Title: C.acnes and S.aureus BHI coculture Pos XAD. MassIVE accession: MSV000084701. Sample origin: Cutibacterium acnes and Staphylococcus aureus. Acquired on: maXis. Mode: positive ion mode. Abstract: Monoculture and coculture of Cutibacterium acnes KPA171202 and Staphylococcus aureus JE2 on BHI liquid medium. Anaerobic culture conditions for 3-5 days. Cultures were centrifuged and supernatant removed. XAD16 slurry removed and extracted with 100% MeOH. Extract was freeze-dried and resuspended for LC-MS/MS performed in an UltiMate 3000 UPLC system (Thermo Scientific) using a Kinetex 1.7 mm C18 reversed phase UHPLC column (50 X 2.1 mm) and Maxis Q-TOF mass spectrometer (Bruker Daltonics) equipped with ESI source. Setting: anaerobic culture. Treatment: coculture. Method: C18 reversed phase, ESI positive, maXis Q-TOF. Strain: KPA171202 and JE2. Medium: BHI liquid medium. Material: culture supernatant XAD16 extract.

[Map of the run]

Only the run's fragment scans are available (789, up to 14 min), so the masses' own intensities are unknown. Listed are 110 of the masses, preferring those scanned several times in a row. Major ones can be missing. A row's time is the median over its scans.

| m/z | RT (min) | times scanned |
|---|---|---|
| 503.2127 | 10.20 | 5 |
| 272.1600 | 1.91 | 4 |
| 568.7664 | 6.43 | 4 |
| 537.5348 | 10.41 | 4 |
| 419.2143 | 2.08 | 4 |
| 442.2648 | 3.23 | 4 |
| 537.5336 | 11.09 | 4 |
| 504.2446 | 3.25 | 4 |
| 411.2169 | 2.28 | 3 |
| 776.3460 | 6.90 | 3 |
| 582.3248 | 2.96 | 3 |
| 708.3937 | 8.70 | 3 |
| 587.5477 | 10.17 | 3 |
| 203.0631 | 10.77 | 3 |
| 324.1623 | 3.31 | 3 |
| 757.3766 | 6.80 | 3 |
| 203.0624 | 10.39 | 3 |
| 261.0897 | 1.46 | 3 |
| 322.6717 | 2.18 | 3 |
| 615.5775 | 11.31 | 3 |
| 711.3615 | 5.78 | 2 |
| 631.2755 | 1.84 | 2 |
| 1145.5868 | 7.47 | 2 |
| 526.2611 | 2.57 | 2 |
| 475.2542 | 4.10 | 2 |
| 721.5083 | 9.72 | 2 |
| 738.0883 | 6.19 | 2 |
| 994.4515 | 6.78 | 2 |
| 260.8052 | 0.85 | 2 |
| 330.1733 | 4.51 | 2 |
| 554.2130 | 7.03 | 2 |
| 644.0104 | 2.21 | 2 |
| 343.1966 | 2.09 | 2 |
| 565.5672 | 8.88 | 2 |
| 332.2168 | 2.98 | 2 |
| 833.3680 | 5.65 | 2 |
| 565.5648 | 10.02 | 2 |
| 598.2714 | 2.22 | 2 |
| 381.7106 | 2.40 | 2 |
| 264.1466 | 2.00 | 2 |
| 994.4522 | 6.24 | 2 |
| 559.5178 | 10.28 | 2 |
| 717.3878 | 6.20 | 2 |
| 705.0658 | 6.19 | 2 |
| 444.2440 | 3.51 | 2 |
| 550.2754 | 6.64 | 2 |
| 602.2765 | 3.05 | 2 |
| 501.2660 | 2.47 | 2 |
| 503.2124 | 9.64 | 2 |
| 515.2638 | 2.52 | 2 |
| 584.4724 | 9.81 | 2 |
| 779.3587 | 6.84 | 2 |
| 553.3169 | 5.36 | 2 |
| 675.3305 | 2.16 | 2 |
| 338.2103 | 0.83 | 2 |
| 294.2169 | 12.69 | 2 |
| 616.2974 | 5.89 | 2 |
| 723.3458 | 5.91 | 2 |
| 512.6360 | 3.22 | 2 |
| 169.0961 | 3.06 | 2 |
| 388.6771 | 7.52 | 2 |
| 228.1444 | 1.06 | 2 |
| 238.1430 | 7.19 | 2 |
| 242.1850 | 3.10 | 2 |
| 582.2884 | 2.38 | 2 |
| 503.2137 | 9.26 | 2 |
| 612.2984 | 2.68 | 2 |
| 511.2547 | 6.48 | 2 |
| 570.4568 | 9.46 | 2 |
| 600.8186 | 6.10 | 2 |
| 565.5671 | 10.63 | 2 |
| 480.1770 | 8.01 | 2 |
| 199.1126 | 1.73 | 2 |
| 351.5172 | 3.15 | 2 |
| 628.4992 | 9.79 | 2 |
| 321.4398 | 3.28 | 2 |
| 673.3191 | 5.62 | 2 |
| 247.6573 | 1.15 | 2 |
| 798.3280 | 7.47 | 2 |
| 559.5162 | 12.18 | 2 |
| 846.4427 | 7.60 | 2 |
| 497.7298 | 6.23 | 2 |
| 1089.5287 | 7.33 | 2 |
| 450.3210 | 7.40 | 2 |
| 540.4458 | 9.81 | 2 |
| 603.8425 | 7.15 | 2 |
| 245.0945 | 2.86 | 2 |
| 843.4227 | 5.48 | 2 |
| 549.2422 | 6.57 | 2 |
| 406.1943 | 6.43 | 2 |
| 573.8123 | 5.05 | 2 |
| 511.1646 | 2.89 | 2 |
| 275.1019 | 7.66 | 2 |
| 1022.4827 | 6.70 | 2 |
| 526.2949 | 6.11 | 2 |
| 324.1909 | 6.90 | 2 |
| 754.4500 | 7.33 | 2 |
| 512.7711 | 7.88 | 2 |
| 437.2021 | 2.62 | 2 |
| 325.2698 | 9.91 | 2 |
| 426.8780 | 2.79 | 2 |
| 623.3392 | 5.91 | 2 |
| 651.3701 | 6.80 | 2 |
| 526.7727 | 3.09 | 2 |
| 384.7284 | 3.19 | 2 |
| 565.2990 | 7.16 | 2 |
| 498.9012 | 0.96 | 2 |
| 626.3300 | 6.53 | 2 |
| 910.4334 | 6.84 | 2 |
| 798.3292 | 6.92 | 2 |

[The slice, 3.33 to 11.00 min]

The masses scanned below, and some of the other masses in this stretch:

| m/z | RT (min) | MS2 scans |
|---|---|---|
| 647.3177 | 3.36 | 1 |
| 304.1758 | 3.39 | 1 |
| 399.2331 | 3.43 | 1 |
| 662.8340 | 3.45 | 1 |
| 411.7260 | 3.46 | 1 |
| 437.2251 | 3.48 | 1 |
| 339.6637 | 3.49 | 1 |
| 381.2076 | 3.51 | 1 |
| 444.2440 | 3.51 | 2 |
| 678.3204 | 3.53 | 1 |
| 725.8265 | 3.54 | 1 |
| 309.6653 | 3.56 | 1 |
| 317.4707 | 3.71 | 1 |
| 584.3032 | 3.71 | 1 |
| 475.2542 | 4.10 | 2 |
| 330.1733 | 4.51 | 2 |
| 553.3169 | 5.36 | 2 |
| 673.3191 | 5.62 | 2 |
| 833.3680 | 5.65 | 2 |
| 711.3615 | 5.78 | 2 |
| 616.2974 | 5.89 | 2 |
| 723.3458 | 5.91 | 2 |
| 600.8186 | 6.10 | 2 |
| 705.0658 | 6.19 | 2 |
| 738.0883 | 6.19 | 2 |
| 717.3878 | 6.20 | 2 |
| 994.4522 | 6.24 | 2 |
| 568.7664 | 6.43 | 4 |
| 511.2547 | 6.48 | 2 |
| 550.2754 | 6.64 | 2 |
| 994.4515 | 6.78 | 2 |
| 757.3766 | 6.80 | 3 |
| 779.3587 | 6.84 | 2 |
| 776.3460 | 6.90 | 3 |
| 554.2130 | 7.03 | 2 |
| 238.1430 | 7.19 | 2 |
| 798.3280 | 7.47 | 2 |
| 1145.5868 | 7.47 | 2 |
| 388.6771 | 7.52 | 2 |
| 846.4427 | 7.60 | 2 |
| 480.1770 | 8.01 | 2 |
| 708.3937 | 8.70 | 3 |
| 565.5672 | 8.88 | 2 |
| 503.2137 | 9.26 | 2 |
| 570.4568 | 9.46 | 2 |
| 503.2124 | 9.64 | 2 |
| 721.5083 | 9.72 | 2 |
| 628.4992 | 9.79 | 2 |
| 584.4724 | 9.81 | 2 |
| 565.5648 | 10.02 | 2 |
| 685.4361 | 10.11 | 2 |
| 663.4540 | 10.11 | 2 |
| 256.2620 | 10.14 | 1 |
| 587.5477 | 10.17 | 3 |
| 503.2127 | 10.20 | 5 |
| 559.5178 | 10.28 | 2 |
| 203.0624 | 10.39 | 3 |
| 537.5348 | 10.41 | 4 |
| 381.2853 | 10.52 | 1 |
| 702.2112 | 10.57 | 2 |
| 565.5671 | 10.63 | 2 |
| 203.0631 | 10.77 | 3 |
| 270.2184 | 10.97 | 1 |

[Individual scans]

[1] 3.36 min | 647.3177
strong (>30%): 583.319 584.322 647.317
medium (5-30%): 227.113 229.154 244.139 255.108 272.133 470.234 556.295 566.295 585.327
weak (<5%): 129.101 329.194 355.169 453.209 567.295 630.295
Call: Best ion formula, uncertain: C26H47N8O9S+. Estimated probability 0.87.
Peaks:
  229.154 = C11H21N2O3+
  244.139 = C9H18N5O3+
  556.295 = C25H42N5O9+
  647.317 = C26H47N8O9S+ (precursor)

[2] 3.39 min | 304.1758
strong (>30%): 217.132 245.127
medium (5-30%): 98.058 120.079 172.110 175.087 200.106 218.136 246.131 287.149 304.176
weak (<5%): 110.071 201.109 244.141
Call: [M+H]+ of C15H21N5O2; probably N=C(N)NCCCC1NC(=O)C(Cc2ccccc2)NC1=O or a near isomer. Estimated probability 0.75.
Peaks:
  120.079 = C8H10N+
  172.110 = C12H14N+
  175.087 = C10H11N2O+
  200.106 = C13H14NO+
  217.132 = C13H17N2O+
  245.127 = C14H17N2O2+
  287.149 = C15H19N4O2+
  304.176 = C15H22N5O2+ (precursor)

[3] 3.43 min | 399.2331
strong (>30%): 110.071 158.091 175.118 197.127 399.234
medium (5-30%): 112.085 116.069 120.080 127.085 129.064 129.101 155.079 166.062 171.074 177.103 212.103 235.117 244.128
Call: [M+H]+ of C17H30N6O5; a weak lead is Pyroglutamylisoleucylarginine, CCC(C)C(NC(=O)C1CCC(=O)N1)C(=O)NC(CCCN=C(N)N)C(=O)O or something close to it. Estimated probability 0.51.
Peaks:
  110.071 = C5H8N3+
  116.069 = C5H10NO2+
  120.080 = C8H10N+
  127.085 = C6H11N2O+
  155.079 = C5H9N5O+•
  158.091 = C6H12N3O2+
  166.062 = C9H10O3+•
  171.074 = C5H9N5O2+•
  175.118 = C6H15N4O2+
  197.127 = C10H17N2O2+
  235.117 = C11H15N4O2+
  244.128 = C10H18N3O4+
  399.234 = C17H31N6O5+ (precursor)

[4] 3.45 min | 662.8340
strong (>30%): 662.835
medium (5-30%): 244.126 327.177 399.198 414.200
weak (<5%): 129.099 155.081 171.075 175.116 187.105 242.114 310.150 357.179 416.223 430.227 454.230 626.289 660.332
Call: Formula: undetermined. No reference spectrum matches.

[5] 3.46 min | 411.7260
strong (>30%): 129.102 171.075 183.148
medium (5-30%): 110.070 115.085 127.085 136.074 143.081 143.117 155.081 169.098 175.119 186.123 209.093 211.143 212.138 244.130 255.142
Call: Low-mass fragments fit 171.075 C7H11N2O3+, 143.081 C6H11N2O2+, 115.085 C5H11N2O+. Formula: undetermined. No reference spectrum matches.

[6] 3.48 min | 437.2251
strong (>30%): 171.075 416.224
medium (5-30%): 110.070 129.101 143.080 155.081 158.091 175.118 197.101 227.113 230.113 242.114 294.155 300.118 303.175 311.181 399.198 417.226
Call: Low-mass fragments fit 171.075 C7H11N2O3+, 158.091 C6H12N3O2+, 143.080 C6H11N2O2+. Formula: undetermined. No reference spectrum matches.

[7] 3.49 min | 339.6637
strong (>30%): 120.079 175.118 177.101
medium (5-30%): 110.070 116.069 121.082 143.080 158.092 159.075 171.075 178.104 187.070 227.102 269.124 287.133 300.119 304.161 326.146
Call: Formula: undetermined. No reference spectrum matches.

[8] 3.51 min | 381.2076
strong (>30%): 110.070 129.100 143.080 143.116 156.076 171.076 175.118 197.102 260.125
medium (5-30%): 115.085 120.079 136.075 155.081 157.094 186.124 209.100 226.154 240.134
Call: Low-mass fragments fit 156.076 C6H10N3O2+, 110.070 C5H8N3+. Often a marker: 110.070 (histidine immonium); isomers are possible. Formula: undetermined. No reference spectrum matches.

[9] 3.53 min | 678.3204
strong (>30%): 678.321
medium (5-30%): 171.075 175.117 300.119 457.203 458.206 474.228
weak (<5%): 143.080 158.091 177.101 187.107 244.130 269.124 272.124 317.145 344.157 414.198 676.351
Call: Low-mass fragments fit 171.075 C7H11N2O3+, 158.091 C6H12N3O2+. Formula: undetermined. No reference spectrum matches.

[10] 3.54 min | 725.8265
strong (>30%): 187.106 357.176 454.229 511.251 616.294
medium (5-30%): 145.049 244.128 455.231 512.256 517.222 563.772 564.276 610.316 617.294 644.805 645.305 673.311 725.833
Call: Losses from the precursor: C6H10O5 to 563.772. Formula: undetermined. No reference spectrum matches.

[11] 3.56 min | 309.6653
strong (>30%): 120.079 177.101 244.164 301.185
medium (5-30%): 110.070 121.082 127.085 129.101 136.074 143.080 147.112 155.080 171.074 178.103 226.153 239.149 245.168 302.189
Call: Formula: undetermined. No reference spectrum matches.

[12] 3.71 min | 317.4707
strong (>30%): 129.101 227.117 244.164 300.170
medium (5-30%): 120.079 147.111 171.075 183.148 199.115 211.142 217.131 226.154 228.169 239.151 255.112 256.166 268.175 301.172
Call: Formula: undetermined. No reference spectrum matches.

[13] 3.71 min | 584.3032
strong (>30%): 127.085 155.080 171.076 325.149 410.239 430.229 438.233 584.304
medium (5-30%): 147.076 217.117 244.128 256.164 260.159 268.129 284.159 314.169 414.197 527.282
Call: Likely formula C25H41N7O9 ([M+H]+, ion C25H42N7O9+). Estimated probability 0.80.
Peaks:
  147.076 = C5H11N2O3+
  155.080 = C7H11N2O2+
  171.076 = C7H11N2O3+
  217.117 = C9H17N2O4+
  244.128 = C10H18N3O4+
  256.164 = C12H22N3O3+
  314.169 = C14H24N3O5+
  414.197 = C17H28N5O7+
  430.229 = C18H32N5O7+
  438.233 = C20H32N5O6+
  527.282 = C23H39N6O8+
  584.304 = C25H42N7O9+ (precursor)

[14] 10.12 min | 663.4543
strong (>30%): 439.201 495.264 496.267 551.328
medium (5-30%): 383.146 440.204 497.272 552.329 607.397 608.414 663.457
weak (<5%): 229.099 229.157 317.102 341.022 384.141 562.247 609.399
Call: Putatively Tris(2,4-di-tert-butylphenyl)phosphate (C42H63O4P, [M+H]+): CC(C)(C)c1ccc(OP(=O)(Oc2ccc(C(C)(C)C)cc2C(C)(C)C)Oc2ccc(C(C)(C)C)cc2C(C)(C)C)c(C(C)(C)C)c1.
Peaks:
  439.201 = C26H32O4P+
  495.264 = C30H40O4P+
  551.328 = C34H48O4P+
  663.457 = C42H64O4P+ (precursor)

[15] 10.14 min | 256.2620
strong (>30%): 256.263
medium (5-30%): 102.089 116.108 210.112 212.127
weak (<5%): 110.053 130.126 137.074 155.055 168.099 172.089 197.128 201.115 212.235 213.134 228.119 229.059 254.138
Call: Composition C16H34NO+; not identified further. This scan alone may not settle the call.

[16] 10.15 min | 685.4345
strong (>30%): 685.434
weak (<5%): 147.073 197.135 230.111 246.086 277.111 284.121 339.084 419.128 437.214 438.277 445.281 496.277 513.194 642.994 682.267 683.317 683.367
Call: Appears at about the same time as scan 14, and together they fit one molecule, C42H63O4P, as [M+H]+ there and [M+Na]+ here. The ion is then C42H63NaO4P+.

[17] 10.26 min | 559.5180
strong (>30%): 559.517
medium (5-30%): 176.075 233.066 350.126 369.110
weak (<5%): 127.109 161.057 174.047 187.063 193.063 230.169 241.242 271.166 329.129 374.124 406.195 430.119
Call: Composition C34H68N2NaO2+; not identified further. Another ion of the same compound would help confirm this.

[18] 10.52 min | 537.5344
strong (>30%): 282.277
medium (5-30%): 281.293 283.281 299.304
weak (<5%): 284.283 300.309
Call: [M+H]+ of C34H68N2O2; a weak lead is N-[2-(hexadecanoylamino)ethyl]hexadecanamide, CCCCCCCCCCCCCCCC(=O)NCCNC(=O)CCCCCCCCCCCCCCC or something close to it. Estimated probability 0.68. Class: Fatty Acyls.
Peaks:
  281.293 = C18H37N2+
  282.277 = C18H36NO+
  299.304 = C18H39N2O+

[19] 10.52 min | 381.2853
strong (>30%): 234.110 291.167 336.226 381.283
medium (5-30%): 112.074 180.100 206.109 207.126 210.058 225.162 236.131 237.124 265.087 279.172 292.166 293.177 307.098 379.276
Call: Losses from the precursor: C2H7N to 336.226. Formula: undetermined. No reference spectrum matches.

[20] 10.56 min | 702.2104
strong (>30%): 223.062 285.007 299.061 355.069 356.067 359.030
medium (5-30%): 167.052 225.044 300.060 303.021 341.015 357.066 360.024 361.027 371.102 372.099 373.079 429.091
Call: Likely siloxane background ion. Estimated probability 0.95.

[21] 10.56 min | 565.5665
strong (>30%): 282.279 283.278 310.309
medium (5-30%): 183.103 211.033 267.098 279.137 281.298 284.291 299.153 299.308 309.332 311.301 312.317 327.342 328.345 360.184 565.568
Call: Best ion formula, uncertain: C36H73N2O2+. Estimated probability 0.58.
Possible structures for C36H72N2O2 [M+H]+ (probability):
  N-[2-(hexadecanoylamino)ethyl]octadecanamide, CCCCCCCCCCCCCCCCCC(=O)NCCNC(=O)CCCCCCCCCCCCCCC (20%)
  N-[4-(hexadecanoylamino)butyl]hexadecanamide, CCCCCCCCCCCCCCCC(=O)NCCCCNC(=O)CCCCCCCCCCCCCCC (7%)
  none of these (73%)
Peaks:
  282.279 = C18H36NO+
  310.309 = C20H40NO+
  565.568 = C36H73N2O2+ (precursor)

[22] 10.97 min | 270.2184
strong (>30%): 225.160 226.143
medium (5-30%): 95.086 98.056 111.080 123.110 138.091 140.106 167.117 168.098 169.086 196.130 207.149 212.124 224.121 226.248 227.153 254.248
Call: Likely formula C14H27N3O2 ([M+H]+, ion C14H28N3O2+). This scan alone may not settle the call. Estimated probability 0.87.
Peaks:
  95.086 = C7H11+
  111.080 = C7H11O+
  138.091 = C8H12NO+
  140.106 = C8H14NO+
  167.117 = C9H15N2O+
  207.149 = C12H19N2O+
  225.160 = C12H21N2O2+

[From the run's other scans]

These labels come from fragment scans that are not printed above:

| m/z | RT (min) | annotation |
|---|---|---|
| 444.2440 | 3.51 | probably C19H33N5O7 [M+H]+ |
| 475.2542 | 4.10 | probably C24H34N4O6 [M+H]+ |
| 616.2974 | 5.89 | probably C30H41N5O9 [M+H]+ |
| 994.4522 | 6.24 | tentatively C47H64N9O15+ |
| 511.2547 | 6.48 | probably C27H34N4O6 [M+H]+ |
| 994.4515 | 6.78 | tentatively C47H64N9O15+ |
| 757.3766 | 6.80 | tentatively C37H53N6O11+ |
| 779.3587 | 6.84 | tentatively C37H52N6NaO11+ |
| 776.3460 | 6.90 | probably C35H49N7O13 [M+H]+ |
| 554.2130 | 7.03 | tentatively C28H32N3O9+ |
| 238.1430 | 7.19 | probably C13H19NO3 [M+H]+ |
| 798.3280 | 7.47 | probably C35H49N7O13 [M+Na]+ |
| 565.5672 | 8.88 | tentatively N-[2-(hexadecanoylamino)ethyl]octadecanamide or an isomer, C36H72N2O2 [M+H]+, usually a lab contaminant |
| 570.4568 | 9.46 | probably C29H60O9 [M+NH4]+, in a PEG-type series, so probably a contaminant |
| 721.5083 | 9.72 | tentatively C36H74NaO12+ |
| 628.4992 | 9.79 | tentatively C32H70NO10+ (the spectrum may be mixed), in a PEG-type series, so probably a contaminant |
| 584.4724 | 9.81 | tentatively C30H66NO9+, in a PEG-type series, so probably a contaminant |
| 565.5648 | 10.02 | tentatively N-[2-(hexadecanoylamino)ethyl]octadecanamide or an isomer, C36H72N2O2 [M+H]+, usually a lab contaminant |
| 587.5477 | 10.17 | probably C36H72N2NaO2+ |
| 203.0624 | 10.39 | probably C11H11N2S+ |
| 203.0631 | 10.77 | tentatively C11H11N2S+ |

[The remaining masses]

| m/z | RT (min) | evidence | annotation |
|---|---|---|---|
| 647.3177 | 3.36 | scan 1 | tentatively C26H47N8O9S+ |
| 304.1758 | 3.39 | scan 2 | likely N=C(N)NCCCC1NC(=O)C(Cc2ccccc2)NC1=O or an isomer, C15H21N5O2 [M+H]+ |
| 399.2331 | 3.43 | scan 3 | tentatively Pyroglutamylisoleucylarginine or an isomer, C17H30N6O5 [M+H]+ |
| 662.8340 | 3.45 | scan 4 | not assigned |
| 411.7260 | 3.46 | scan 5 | not assigned |
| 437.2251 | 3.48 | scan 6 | not assigned |
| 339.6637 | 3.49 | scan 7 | not assigned |
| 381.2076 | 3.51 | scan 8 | not assigned |
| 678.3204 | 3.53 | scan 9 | not assigned |
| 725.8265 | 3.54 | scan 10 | not assigned |
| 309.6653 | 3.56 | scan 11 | not assigned |
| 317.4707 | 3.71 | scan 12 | not assigned |
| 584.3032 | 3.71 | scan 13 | probably C25H41N7O9 [M+H]+ |
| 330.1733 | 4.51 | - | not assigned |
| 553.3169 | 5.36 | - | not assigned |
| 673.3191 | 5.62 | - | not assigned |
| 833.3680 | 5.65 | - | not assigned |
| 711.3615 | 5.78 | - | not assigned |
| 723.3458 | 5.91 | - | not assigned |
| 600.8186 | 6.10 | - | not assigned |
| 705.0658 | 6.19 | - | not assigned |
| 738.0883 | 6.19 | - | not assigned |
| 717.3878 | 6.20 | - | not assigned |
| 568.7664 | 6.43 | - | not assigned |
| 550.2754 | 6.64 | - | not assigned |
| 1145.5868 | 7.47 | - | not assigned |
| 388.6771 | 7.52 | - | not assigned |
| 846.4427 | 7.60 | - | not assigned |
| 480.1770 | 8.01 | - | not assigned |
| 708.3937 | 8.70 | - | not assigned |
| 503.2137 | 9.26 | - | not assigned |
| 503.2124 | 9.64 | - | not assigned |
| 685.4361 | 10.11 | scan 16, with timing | probably [M+Na]+ of the molecule that gives 663.4540 (putatively Tris(2,4-di-tert-butylphenyl)phosphate), usually a lab contaminant |
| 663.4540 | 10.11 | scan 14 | putatively Tris(2,4-di-tert-butylphenyl)phosphate, C42H63O4P [M+H]+, usually a lab contaminant |
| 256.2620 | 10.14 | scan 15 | probably C16H34NO+ |
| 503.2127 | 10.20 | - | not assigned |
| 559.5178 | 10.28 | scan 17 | probably C34H68N2NaO2+ |
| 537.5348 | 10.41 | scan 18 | tentatively N-[2-(hexadecanoylamino)ethyl]hexadecanamide or an isomer, C34H68N2O2 [M+H]+, usually a lab contaminant |
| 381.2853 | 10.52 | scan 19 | not assigned |
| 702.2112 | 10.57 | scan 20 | probably a siloxane background ion |
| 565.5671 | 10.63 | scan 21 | tentatively C36H73N2O2+ |
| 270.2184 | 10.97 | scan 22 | probably C14H27N3O2 [M+H]+ |

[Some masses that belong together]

- At 10.11 min, 2 masses probably come from one molecule, putatively Tris(2,4-di-tert-butylphenyl)phosphate (C42H63O4P), usually a lab contaminant: 663.4540 [M+H]+ and 685.4361 [M+Na]+.